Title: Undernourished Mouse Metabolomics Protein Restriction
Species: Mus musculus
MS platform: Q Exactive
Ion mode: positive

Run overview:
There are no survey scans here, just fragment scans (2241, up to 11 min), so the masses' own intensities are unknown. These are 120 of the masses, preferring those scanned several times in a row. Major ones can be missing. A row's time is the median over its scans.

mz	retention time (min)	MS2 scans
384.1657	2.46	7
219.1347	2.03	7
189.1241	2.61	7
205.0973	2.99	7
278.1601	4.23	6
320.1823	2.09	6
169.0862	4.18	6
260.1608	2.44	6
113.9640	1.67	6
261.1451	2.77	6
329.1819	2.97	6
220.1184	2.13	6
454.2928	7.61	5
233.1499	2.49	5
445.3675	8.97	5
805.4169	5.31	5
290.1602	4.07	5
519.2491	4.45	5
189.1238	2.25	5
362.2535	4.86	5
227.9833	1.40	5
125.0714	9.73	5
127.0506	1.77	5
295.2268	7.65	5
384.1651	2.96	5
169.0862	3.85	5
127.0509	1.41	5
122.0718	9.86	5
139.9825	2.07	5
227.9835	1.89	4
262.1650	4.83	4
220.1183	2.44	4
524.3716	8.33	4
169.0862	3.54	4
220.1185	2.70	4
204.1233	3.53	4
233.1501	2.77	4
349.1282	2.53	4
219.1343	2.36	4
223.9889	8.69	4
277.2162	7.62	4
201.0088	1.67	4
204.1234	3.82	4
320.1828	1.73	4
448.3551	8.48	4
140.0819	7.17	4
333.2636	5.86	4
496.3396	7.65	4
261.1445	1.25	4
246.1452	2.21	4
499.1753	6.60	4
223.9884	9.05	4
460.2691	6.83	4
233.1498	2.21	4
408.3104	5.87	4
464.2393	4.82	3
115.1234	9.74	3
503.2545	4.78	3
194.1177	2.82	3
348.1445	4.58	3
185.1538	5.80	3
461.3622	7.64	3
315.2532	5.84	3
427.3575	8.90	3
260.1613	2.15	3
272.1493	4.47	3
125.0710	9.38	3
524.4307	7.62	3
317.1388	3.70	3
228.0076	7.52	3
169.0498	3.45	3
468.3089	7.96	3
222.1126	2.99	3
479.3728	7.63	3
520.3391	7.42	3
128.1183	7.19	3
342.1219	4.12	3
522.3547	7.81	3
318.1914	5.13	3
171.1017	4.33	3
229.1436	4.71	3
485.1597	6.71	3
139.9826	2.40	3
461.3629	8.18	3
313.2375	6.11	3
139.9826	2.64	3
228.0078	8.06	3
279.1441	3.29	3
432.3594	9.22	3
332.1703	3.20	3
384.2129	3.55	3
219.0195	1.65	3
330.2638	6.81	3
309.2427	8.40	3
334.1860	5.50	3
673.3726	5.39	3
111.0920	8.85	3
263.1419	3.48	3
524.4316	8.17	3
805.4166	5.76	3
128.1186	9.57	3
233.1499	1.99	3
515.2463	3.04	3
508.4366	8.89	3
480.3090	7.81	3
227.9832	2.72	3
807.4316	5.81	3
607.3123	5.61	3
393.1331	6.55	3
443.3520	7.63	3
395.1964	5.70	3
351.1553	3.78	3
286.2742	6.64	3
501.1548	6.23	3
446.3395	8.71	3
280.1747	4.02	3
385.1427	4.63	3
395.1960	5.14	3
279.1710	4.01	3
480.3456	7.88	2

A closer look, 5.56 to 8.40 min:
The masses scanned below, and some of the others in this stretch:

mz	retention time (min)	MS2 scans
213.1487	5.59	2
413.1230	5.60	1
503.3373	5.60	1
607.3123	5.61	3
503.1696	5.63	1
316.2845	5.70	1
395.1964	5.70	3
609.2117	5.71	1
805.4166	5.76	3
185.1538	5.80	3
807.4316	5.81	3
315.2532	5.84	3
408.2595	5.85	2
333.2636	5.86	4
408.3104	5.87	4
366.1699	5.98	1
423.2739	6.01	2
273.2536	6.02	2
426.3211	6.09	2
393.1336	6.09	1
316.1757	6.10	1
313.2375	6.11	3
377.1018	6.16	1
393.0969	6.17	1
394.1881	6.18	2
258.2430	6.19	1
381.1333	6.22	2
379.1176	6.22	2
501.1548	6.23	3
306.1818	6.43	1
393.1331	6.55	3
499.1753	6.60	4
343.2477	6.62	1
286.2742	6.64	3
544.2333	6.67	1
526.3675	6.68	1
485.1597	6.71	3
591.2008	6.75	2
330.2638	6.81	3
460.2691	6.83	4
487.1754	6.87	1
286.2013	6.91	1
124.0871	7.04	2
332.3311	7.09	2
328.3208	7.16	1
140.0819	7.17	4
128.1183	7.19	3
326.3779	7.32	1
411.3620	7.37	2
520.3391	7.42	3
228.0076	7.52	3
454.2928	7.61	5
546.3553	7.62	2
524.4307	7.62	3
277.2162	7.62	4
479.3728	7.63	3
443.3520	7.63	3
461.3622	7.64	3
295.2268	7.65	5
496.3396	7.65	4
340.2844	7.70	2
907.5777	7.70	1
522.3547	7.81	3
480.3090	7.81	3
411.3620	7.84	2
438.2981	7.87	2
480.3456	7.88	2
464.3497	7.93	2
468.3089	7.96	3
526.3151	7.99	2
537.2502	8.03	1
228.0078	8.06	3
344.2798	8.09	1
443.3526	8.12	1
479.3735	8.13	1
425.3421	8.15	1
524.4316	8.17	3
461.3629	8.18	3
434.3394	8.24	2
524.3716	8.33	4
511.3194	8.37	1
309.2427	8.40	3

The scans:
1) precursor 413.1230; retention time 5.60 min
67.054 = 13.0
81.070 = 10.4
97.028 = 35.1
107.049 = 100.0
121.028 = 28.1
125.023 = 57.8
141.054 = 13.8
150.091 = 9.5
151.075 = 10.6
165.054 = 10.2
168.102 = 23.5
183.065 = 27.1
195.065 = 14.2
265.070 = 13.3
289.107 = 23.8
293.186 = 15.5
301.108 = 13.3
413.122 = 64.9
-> C22H21O8+; most likely C22H20O8 as [M+H]+. No structure assigned.
Peak formulas, by exact mass: 67.054: C5H7+ | 81.070: C6H9+ | 97.028: C5H5O2+ | 107.049: C7H7O+ | 121.028: C7H5O2+ | 125.023: C6H5O3+ | 141.054: C7H9O3+ | 151.075: C9H11O2+ | 165.054: C9H9O3+ | 183.065: C9H11O4+ | 195.065: C10H11O4+ | 265.070: C13H13O6+ | 289.107: C16H17O5+ | 301.108: C17H17O5+ | 413.122: precursor

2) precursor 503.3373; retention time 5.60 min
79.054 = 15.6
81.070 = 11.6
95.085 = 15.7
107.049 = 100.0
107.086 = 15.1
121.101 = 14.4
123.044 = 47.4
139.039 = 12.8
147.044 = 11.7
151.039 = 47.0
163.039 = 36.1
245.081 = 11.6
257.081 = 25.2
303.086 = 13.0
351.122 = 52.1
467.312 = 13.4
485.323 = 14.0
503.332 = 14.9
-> Composition C30H47O6+; not identified further.
Peak formulas, by exact mass: 79.054: C6H7+ | 81.070: C6H9+ | 95.085: C7H11+ | 107.049: C7H7O+ | 107.086: C8H11+ | 121.101: C9H13+ | 123.044: C7H7O2+ | 139.039: C7H7O3+ | 147.044: C9H7O2+ | 151.039: C8H7O3+ | 163.039: C9H7O3+ | 245.081: C14H13O4+ | 257.081: C15H13O4+ | 503.332: precursor

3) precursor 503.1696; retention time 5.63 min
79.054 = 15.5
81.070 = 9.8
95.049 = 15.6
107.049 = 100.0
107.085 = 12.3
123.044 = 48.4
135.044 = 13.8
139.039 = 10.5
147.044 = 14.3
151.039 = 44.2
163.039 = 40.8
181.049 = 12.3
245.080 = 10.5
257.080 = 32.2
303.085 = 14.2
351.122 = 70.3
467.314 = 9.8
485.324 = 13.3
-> C29H27O8+; most likely C29H26O8 as [M+H]+. No structure assigned. Likely class: Diarylheptanoids.
Peak formulas, by exact mass: 79.054: C6H7+ | 81.070: C6H9+ | 95.049: C6H7O+ | 107.049: C7H7O+ | 107.085: C8H11+ | 123.044: C7H7O2+ | 135.044: C8H7O2+ | 139.039: C7H7O3+ | 147.044: C9H7O2+ | 151.039: C8H7O3+ | 163.039: C9H7O3+ | 181.049: C9H9O4+ | 245.080: C14H13O4+ | 257.080: C15H13O4+ | 303.085: C16H15O6+ | 351.122: C21H19O5+

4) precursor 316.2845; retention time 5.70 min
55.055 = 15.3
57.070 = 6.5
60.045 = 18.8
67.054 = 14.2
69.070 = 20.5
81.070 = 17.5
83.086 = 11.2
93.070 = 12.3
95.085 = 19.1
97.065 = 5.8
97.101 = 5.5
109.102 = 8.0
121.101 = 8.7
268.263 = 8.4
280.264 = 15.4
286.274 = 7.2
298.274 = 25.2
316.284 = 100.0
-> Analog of SPB 17:1;O2; mass difference +30.0106, +CH2O. That gives C18H37NO3 ([M+H]+). Treat the relationship as a lead only.
Peak formulas, by exact mass: 55.055: C4H7+ | 57.070: C4H9+ | 60.045: C2H6NO+ | 67.054: C5H7+ | 69.070: C5H9+ | 81.070: C6H9+ | 83.086: C6H11+ | 93.070: C7H9+ | 95.085: C7H11+ | 97.065: C6H9O+ | 97.101: C7H13+ | 109.102: C8H13+ | 121.101: C9H13+ | 268.263: C17H34NO+ (CH4O2 lost) | 280.264: C18H34NO+ (2 H2O lost) | 298.274: C18H36NO2+ (H2O lost) | 316.284: precursor

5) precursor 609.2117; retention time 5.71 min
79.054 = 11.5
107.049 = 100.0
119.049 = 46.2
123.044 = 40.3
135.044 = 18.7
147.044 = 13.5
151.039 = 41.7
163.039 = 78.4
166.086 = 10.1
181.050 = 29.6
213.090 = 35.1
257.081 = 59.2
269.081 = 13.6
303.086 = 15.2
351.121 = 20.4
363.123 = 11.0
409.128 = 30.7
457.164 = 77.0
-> C36H33O9+; most likely C36H32O9 as [M+H]+. No structure assigned.
Peak formulas, by exact mass: 79.054: C6H7+ | 107.049: C7H7O+ | 119.049: C8H7O+ | 123.044: C7H7O2+ | 135.044: C8H7O2+ | 147.044: C9H7O2+ | 151.039: C8H7O3+ | 163.039: C9H7O3+ | 181.050: C9H9O4+ | 213.090: C14H13O2+ | 257.081: C15H13O4+ | 269.081: C16H13O4+ | 303.086: C16H15O6+ | 351.121: C21H19O5+ | 363.123: C22H19O5+ | 409.128: C23H21O7+ | 457.164: C28H25O6+

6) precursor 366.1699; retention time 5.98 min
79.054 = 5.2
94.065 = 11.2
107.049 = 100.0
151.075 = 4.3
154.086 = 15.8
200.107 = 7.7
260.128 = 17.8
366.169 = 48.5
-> Composition C22H24NO4+; not identified further.
Peak formulas, by exact mass: 79.054: C6H7+ | 94.065: C6H8N+ | 107.049: C7H7O+ | 151.075: C9H11O2+ | 154.086: C8H12NO2+ | 200.107: C13H14NO+ | 260.128: C15H18NO3+ | 366.169: precursor

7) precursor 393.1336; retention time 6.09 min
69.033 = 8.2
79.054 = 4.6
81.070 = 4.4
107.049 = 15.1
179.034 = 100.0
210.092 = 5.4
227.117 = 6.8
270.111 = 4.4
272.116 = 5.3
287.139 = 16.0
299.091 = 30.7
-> C23H21O6+; most likely C23H20O6 as [M+H]+. No structure assigned. Likely class: Diarylheptanoids.
Chance of each structure for C23H20O6 [M+H]+: COc1cc(O)c(Cc2ccccc2O)c(O)c1C(=O)C=Cc1ccc(O)cc1: 9% | COc1cc(O)c(Cc2ccccc2O)c2c1C(=O)CC(c1ccc(O)cc1)O2 (in silico): 5% | Methylphelligrin B, COc1cc(O)c2c(c1Cc1ccccc1O)OC(c1ccc(O)cc1)CC2=O: 5% | methylphelligrin A, COc1cc2c(c(O)c1Cc1ccccc1O)C(=O)CC(c1ccc(O)cc1)O2: 4% | other: 77%
Peak formulas, by exact mass: 69.033: C4H5O+ | 79.054: C6H7+ | 81.070: C6H9+ | 107.049: C7H7O+ | 179.034: C9H7O4+ | 299.091: C17H15O5+ (C6H6O lost)

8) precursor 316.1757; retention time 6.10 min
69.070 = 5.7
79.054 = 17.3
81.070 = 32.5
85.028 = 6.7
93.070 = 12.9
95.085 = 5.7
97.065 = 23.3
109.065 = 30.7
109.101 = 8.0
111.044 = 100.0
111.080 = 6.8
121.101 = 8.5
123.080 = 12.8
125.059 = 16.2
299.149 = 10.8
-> C15H26NO6+; most likely C15H22O6 as [M+NH4]+. No structure assigned.
Peak formulas, by exact mass: 69.070: C5H9+ | 79.054: C6H7+ | 81.070: C6H9+ | 85.028: C4H5O2+ | 93.070: C7H9+ | 95.085: C7H11+ | 97.065: C6H9O+ | 109.065: C7H9O+ | 109.101: C8H13+ | 111.044: C6H7O2+ | 111.080: C7H11O+ | 121.101: C9H13+ | 123.080: C8H11O+ | 125.059: C7H9O2+ | 299.149: C15H23O6+ (NH3 lost)

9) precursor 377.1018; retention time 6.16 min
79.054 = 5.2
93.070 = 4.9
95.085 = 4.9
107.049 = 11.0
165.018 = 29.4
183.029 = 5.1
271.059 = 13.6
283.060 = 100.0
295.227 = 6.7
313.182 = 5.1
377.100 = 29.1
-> C22H17O6+; most likely C22H16O6 as [M+H]+. No structure assigned. Likely class: Diarylheptanoids.
Peak formulas, by exact mass: 79.054: C6H7+ | 93.070: C7H9+ | 107.049: C7H7O+ | 165.018: C8H5O4+ | 183.029: C8H7O5+ | 271.059: C15H11O5+ | 283.060: C16H11O5+ (C6H6O lost) | 377.100: precursor

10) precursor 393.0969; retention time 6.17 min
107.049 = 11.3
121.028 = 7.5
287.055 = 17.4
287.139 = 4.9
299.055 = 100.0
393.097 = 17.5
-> C22H17O7+; most likely C22H16O7 as [M+H]+. No structure assigned. Likely class: Diarylheptanoids.
Peak formulas, by exact mass: 107.049: C7H7O+ | 121.028: C7H5O2+ | 287.055: C15H11O6+ | 299.055: C16H11O6+ (C6H6O lost) | 393.097: precursor

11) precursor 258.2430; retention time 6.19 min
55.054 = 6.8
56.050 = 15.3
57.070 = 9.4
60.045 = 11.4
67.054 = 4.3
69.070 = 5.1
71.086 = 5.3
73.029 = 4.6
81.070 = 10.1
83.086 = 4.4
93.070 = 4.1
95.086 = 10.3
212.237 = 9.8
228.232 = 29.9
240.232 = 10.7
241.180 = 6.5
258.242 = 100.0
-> Composition C15H32NO2+; not identified further.
Peak formulas, by exact mass: 55.054: C4H7+ | 56.050: C3H6N+ | 57.070: C4H9+ | 60.045: C2H6NO+ | 67.054: C5H7+ | 69.070: C5H9+ | 71.086: C5H11+ | 73.029: C3H5O2+ | 81.070: C6H9+ | 83.086: C6H11+ | 93.070: C7H9+ | 95.086: C7H11+ | 212.237: C14H30N+ (CH2O2 lost) | 228.232: C14H30NO+ (CH2O lost) | 240.232: C15H30NO+ (H2O lost) | 258.242: precursor

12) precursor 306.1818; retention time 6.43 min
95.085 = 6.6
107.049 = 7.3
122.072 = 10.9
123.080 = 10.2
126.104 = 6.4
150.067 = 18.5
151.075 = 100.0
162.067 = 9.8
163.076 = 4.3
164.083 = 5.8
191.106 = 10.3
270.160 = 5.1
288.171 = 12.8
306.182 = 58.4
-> Formula only (level 4): C16H23N3O3, [M+H]+.
Peak formulas, by exact mass: 95.085: C7H11+ | 107.049: C7H7O+ | 122.072: C8H10O+• | 123.080: C8H11O+ | 150.067: C9H10O2+• | 151.075: C9H11O2+ | 163.076: C10H11O2+ | 191.106: C12H15O2+ | 270.160: C16H20N3O+ (2 H2O lost) | 288.171: C16H22N3O2+ (H2O lost) | 306.182: precursor

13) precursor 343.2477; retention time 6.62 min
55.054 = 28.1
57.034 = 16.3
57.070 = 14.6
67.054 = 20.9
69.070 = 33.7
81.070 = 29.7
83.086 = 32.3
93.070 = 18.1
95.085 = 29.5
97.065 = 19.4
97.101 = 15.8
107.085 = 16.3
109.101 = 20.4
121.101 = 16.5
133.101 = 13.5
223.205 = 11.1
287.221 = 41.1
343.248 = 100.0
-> C19H35O5+; most likely C19H34O5 as [M+H]+. No structure assigned.
Peak formulas, by exact mass: 55.054: C4H7+ | 57.034: C3H5O+ | 57.070: C4H9+ | 67.054: C5H7+ | 69.070: C5H9+ | 81.070: C6H9+ | 83.086: C6H11+ | 93.070: C7H9+ | 95.085: C7H11+ | 97.065: C6H9O+ | 97.101: C7H13+ | 107.085: C8H11+ | 109.101: C8H13+ | 121.101: C9H13+ | 133.101: C10H13+ | 223.205: C15H27O+ | 287.221: C16H31O4+ (C3H4O lost) | 343.248: precursor

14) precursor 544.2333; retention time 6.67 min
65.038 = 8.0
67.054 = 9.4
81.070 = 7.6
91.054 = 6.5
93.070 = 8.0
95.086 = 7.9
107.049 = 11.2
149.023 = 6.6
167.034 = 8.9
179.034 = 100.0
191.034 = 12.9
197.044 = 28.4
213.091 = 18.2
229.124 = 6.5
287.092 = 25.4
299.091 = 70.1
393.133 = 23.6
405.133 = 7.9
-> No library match. Ranked ion formulas (unconfirmed): C32H34NO7+ 0.62. The first would be C32H33NO7 as [M+H]+. Under C32H34NO7+: fragment formulas: 405.133 C24H21O6+, 393.133 C23H21O6+, 299.091 C17H15O5+, 287.092 C16H15O5+, 213.091 C14H13O2+, 197.044 C9H9O5+, 191.034 C10H7O4+, 179.034 C9H7O4+, 167.034 C8H7O4+, 149.023 C8H5O3+, 107.049 C7H7O+, 95.086 C7H11+, 93.070 C7H9+, 91.054 C7H7+, 81.070 C6H9+, 67.054 C5H7+, 65.038 C5H5+.

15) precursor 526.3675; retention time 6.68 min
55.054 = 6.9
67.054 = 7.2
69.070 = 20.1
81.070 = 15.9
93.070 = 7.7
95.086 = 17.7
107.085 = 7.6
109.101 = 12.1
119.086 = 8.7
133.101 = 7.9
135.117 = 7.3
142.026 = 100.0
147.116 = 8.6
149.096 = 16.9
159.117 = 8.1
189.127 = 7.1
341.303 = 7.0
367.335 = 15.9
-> C29H53NO5P+ fits the precursor's mass; [M+H]+ of C29H52NO5P. Structure not assigned.
Peak formulas, by exact mass: 55.054: C4H7+ | 67.054: C5H7+ | 69.070: C5H9+ | 81.070: C6H9+ | 93.070: C7H9+ | 95.086: C7H11+ | 107.085: C8H11+ | 109.101: C8H13+ | 119.086: C9H11+ | 133.101: C10H13+ | 135.117: C10H15+ | 142.026: C2H9NO4P+ | 147.116: C11H15+ | 149.096: C10H13O+ | 159.117: C12H15+ | 189.127: C13H17O+ | 367.335: C27H43+

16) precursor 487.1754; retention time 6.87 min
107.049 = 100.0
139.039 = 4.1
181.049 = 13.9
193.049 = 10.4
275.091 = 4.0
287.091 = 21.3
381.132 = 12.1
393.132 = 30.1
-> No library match. Ranked ion formulas (unconfirmed): C29H27O7+ 0.74; C21H31N2O9S+ 0.11. Under C29H27O7+: assigned product ions: 393.132 C23H21O6+, 381.132 C22H21O6+, 287.091 C16H15O5+, 275.091 C15H15O5+, 193.049 C10H9O4+, 181.049 C9H9O4+, 139.039 C7H7O3+, 107.049 C7H7O+.

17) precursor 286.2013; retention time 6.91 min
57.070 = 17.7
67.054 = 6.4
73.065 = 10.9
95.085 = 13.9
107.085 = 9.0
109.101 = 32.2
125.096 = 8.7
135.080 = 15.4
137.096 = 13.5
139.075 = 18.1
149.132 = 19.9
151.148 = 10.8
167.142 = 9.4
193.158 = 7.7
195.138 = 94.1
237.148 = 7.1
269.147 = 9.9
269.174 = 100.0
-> C15H28NO4+; most likely C15H24O4 as [M+NH4]+. No structure assigned.
Peak formulas, by exact mass: 57.070: C4H9+ | 67.054: C5H7+ | 73.065: C4H9O+ | 95.085: C7H11+ | 107.085: C8H11+ | 109.101: C8H13+ | 125.096: C8H13O+ | 135.080: C9H11O+ | 137.096: C9H13O+ | 139.075: C8H11O2+ | 149.132: C11H17+ | 151.148: C11H19+ | 167.142: C11H19O+ | 193.158: C13H21O+ (C2H7NO3 lost) | 195.138: C12H19O2+ (C3H9NO2 lost) | 237.148: C14H21O3+ | 269.174: C15H25O4+ (NH3 lost)

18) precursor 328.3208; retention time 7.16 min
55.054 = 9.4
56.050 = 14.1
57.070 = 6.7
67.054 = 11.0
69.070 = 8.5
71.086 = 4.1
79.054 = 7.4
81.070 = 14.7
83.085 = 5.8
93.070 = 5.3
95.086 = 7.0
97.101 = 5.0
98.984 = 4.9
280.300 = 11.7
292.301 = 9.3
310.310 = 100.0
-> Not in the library, but it fragments like 1-(hydroxyamino)pentadecan-2-ol (CCCCCCCCCCCCCC(O)CNO) offset by +68.0626 = +C5H8. Formula C20H41NO2, [M+H]+. The link is tentative.
Peak formulas, by exact mass: 55.054: C4H7+ | 56.050: C3H6N+ | 57.070: C4H9+ | 67.054: C5H7+ | 69.070: C5H9+ | 71.086: C5H11+ | 81.070: C6H9+ | 83.085: C6H11+ | 95.086: C7H11+ | 97.101: C7H13+ | 292.301: C20H38N+ (2 H2O lost) | 310.310: C20H40NO+ (H2O lost)

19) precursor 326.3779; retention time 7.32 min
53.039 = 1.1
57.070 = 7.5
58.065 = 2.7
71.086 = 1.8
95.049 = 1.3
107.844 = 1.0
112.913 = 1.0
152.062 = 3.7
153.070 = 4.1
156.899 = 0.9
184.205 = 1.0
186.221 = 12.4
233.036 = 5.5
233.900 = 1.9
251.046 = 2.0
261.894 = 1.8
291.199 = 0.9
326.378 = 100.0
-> Composition C22H48N+; not identified further. Likely class: Organonitrogen compounds.
Peak formulas, by exact mass: 57.070: C4H9+ | 58.065: C3H8N+ | 71.086: C5H11+ | 184.205: C12H26N+ | 186.221: C12H28N+ | 326.378: precursor

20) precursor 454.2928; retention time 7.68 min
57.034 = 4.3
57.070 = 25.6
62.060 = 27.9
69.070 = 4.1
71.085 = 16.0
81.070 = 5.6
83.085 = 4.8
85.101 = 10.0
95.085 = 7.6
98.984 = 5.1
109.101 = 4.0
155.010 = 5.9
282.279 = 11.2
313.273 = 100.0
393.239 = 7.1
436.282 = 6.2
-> Fragments are those of a lysophosphatidylethanolamine. Mass fits LPE 16:0, C21H44NO7P, as [M+H]+.
Peak formulas, by exact mass: 57.034: C3H5O+ | 57.070: C4H9+ | 62.060: C2H8NO+ | 69.070: C5H9+ | 71.085: C5H11+ | 81.070: C6H9+ | 83.085: C6H11+ | 85.101: C6H13+ | 95.085: C7H11+ | 98.984: H4O4P+ | 109.101: C8H13+ | 155.010: C3H8O5P+ | 282.279: C18H36NO+ | 313.273: C19H37O3+ | 393.239: C19H38O6P+ (C2H7NO lost) | 436.282: C21H43NO6P+ (H2O lost)

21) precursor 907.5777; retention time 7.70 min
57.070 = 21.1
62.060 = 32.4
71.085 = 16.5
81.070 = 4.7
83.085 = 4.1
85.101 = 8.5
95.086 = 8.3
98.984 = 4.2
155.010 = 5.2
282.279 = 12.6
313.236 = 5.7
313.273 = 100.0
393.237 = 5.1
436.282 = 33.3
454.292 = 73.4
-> Comes out with scan 20, and the two masses fit one molecule, C21H44NO7P, as [M+H]+ there and [2M+H]+ here. That would make the ion C42H89N2O14P2+.
Peak formulas, by exact mass: 57.070: C4H9+ | 62.060: C2H8NO+ | 71.085: C5H11+ | 81.070: C6H9+ | 83.085: C6H11+ | 85.101: C6H13+ | 95.086: C7H11+ | 98.984: H4O4P+ | 155.010: C3H8O5P+ | 282.279: C18H36NO+ | 313.236: C18H33O4+ | 313.273: C19H37O3+ | 393.237: C21H33N2O5+ | 436.282: C21H43NO6P+ | 454.292: C21H45NO7P+

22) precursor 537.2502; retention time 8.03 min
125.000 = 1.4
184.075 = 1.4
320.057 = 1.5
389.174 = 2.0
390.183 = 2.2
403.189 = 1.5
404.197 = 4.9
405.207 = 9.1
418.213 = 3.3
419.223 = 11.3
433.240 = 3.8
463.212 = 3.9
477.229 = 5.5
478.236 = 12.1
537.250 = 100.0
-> C32H33N4O4+; most likely C32H32N4O4 as [M+H]+. No structure assigned. Likely class: Tetrapyrroles and derivatives.
Chance of each structure for C32H32N4O4 [M+H]+: C=Cc1c(C)c2cc3cc(C)c(cc4nc(cc5nc(cc1[nH]2)C(C)=C5CCC(=O)O)C(CCC(=O)O)=C4C)[nH]3: 26% | CCC1=C(C)C2=CC3=NC(=CC4=NC(=CC5=NC(=CC1=N2)C(C)=C5)C(C)=C4CCC(=O)O)C(CCC(=O)O)=C3C: 12% | C=Cc1c(C)c2cc3nc(cc4[nH]c(cc5nc(cc1[nH]2)C(C)=C5CC)c(C)c4C(=O)O)C(CCC(=O)O)=C3C: 3% | other: 59%
Peak formulas, by exact mass: 389.174: C25H25O4+ | 403.189: C26H27O4+ | 404.197: C24H26N3O3+ | 405.207: C27H25N4+ | 418.213: C25H28N3O3+ | 463.212: C29H27N4O2+ (C3H6O2 lost) | 477.229: C30H29N4O2+ (C2H4O2 lost) | 537.250: precursor

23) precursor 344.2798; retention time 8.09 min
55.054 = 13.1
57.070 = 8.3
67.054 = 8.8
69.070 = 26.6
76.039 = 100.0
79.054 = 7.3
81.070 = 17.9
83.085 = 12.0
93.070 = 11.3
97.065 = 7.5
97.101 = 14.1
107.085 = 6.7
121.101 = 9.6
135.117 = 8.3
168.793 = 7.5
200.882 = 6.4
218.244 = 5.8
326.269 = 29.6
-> Composition C19H38NO4+; not identified further. Likely class: Carboxylic acids and derivatives.
Peak formulas, by exact mass: 55.054: C4H7+ | 57.070: C4H9+ | 67.054: C5H7+ | 69.070: C5H9+ | 76.039: C2H6NO2+ | 79.054: C6H7+ | 81.070: C6H9+ | 83.085: C6H11+ | 93.070: C7H9+ | 97.065: C6H9O+ | 97.101: C7H13+ | 107.085: C8H11+ | 121.101: C9H13+ | 135.117: C10H15+ | 326.269: C19H36NO3+ (H2O lost)

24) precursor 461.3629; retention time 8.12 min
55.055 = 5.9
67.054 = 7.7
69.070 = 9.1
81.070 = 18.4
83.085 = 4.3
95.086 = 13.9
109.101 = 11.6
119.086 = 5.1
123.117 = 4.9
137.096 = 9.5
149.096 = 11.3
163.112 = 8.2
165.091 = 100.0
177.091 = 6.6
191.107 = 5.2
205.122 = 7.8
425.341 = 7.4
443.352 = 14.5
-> Composition C29H49O4+; not identified further. Likely class: Prenol lipids.
Peak formulas, by exact mass: 55.055: C4H7+ | 67.054: C5H7+ | 69.070: C5H9+ | 81.070: C6H9+ | 83.085: C6H11+ | 95.086: C7H11+ | 109.101: C8H13+ | 119.086: C9H11+ | 123.117: C9H15+ | 137.096: C9H13O+ | 149.096: C10H13O+ | 163.112: C11H15O+ | 165.091: C10H13O2+ | 177.091: C11H13O2+ | 191.107: C12H15O2+ | 205.122: C13H17O2+ | 425.341: C29H45O2+ (2 H2O lost) | 443.352: C29H47O3+ (H2O lost)

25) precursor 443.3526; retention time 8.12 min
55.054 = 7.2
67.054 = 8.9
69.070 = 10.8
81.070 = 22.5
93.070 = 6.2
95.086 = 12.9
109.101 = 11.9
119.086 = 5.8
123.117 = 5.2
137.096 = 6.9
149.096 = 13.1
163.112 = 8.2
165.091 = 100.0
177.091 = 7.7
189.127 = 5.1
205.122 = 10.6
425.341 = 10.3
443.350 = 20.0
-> Composition C29H47O3+; not identified further. Likely class: Prenol lipids.
Peak formulas, by exact mass: 55.054: C4H7+ | 67.054: C5H7+ | 69.070: C5H9+ | 81.070: C6H9+ | 93.070: C7H9+ | 95.086: C7H11+ | 109.101: C8H13+ | 119.086: C9H11+ | 123.117: C9H15+ | 137.096: C9H13O+ | 149.096: C10H13O+ | 163.112: C11H15O+ | 165.091: C10H13O2+ | 177.091: C11H13O2+ | 189.127: C13H17O+ | 205.122: C13H17O2+ | 425.341: C29H45O2+ (H2O lost) | 443.350: precursor

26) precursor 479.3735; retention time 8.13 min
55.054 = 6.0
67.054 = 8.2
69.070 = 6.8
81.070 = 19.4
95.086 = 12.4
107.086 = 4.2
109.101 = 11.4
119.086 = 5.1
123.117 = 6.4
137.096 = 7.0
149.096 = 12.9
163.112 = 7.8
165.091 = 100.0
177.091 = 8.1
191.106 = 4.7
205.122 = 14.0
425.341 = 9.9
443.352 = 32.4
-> Composition C29H51O5+; not identified further. Likely class: Prenol lipids.
Peak formulas, by exact mass: 55.054: C4H7+ | 67.054: C5H7+ | 69.070: C5H9+ | 81.070: C6H9+ | 95.086: C7H11+ | 107.086: C8H11+ | 109.101: C8H13+ | 119.086: C9H11+ | 123.117: C9H15+ | 137.096: C9H13O+ | 149.096: C10H13O+ | 163.112: C11H15O+ | 165.091: C10H13O2+ | 177.091: C11H13O2+ | 191.106: C12H15O2+ | 205.122: C13H17O2+ | 425.341: C29H45O2+ (3 H2O lost) | 443.352: C29H47O3+ (2 H2O lost)

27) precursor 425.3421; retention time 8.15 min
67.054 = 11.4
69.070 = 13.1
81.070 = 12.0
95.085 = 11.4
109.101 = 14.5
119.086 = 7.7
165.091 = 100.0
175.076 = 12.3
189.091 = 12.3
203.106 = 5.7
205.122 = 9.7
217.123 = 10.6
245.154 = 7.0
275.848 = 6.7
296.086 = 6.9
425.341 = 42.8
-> Composition C29H45O2+; not identified further. Likely class: Prenol lipids.
Peak formulas, by exact mass: 67.054: C5H7+ | 69.070: C5H9+ | 81.070: C6H9+ | 95.085: C7H11+ | 109.101: C8H13+ | 119.086: C9H11+ | 165.091: C10H13O2+ | 175.076: C11H11O2+ | 189.091: C12H13O2+ | 203.106: C13H15O2+ | 205.122: C13H17O2+ | 217.123: C14H17O2+ | 245.154: C16H21O2+ | 425.341: precursor

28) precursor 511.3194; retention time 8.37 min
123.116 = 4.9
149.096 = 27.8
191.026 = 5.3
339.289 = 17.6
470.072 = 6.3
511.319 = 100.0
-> Tentative composition C30H48KO4+. This ion alone may not settle the call.
Peak formulas, by exact mass: 123.116: C9H15+ | 149.096: C10H13O+ | 191.026: C12H8K+ | 339.289: C21H39O3+ | 511.319: precursor

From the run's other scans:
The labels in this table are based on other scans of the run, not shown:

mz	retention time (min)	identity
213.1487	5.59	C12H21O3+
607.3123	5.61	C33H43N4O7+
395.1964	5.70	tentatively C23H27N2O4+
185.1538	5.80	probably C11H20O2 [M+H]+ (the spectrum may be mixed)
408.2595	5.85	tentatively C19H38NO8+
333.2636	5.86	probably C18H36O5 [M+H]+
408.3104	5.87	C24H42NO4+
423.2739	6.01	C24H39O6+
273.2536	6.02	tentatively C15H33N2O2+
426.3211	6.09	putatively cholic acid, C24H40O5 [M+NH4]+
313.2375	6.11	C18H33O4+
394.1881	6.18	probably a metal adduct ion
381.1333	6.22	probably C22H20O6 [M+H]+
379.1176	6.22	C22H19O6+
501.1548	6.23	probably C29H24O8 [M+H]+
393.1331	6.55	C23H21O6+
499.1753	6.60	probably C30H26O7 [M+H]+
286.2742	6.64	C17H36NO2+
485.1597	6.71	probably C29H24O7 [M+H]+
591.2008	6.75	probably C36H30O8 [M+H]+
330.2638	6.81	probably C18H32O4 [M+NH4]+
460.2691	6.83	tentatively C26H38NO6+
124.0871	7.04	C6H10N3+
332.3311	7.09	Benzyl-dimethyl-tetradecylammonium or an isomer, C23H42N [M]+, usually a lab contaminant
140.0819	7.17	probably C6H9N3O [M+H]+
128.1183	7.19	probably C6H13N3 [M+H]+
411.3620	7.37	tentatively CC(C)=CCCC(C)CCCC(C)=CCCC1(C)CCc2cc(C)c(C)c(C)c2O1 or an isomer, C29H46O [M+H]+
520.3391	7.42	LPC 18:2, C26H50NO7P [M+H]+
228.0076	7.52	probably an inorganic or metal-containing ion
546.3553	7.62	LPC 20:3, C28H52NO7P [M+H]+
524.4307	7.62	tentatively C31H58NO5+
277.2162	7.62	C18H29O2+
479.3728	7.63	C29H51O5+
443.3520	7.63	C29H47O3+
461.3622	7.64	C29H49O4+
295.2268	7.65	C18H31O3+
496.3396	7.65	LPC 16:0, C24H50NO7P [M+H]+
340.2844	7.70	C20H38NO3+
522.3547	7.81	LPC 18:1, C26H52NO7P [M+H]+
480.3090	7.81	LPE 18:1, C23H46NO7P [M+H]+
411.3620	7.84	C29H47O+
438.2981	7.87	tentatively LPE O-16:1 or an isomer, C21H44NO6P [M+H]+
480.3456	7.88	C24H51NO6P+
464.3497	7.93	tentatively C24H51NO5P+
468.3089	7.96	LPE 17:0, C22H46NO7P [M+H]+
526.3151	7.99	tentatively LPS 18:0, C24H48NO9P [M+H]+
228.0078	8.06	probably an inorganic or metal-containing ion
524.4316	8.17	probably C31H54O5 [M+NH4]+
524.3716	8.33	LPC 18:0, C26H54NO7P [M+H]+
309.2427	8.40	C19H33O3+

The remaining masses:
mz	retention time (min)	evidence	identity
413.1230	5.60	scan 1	probably C22H20O8 [M+H]+
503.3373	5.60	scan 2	C30H47O6+
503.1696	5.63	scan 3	probably C29H26O8 [M+H]+
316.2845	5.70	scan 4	probably C18H37NO3 [M+H]+
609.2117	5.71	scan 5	probably C36H32O9 [M+H]+
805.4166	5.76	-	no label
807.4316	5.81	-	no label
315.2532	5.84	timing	probably [M+H-H2O]+ of the molecule that gives 333.2636 (C18H36O5)
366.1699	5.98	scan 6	C22H24NO4+
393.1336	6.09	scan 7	probably C23H20O6 [M+H]+
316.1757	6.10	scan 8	probably C15H22O6 [M+NH4]+
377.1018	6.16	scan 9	probably C22H16O6 [M+H]+
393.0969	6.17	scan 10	probably C22H16O7 [M+H]+
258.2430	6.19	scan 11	C15H32NO2+
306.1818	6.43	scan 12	probably C16H23N3O3 [M+H]+
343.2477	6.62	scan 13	probably C19H34O5 [M+H]+
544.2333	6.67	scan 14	no label
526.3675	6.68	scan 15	probably C29H52NO5P [M+H]+
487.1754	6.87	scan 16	no label
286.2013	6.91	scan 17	probably C15H24O4 [M+NH4]+
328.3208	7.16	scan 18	probably C20H41NO2 [M+H]+
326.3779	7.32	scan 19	C22H48N+
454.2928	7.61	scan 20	LPE 16:0, C21H44NO7P [M+H]+
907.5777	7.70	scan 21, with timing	probably [2M+H]+ of the molecule that gives 454.2928 (LPE 16:0)
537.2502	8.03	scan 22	probably C32H32N4O4 [M+H]+
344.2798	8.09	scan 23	C19H38NO4+
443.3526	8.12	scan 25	C29H47O3+
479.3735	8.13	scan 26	C29H51O5+
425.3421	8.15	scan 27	C29H45O2+
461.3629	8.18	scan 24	C29H49O4+
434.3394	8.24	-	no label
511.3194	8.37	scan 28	tentatively C30H48KO4+

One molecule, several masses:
- At 5.86 min, 2 masses probably come from one molecule, C18H36O5: 333.2636 [M+H]+ and 315.2532 [M+H-H2O]+.
- At 7.61 min, 2 masses probably come from one molecule, LPE 16:0 (C21H44NO7P): 454.2928 [M+H]+ and 907.5777 [2M+H]+.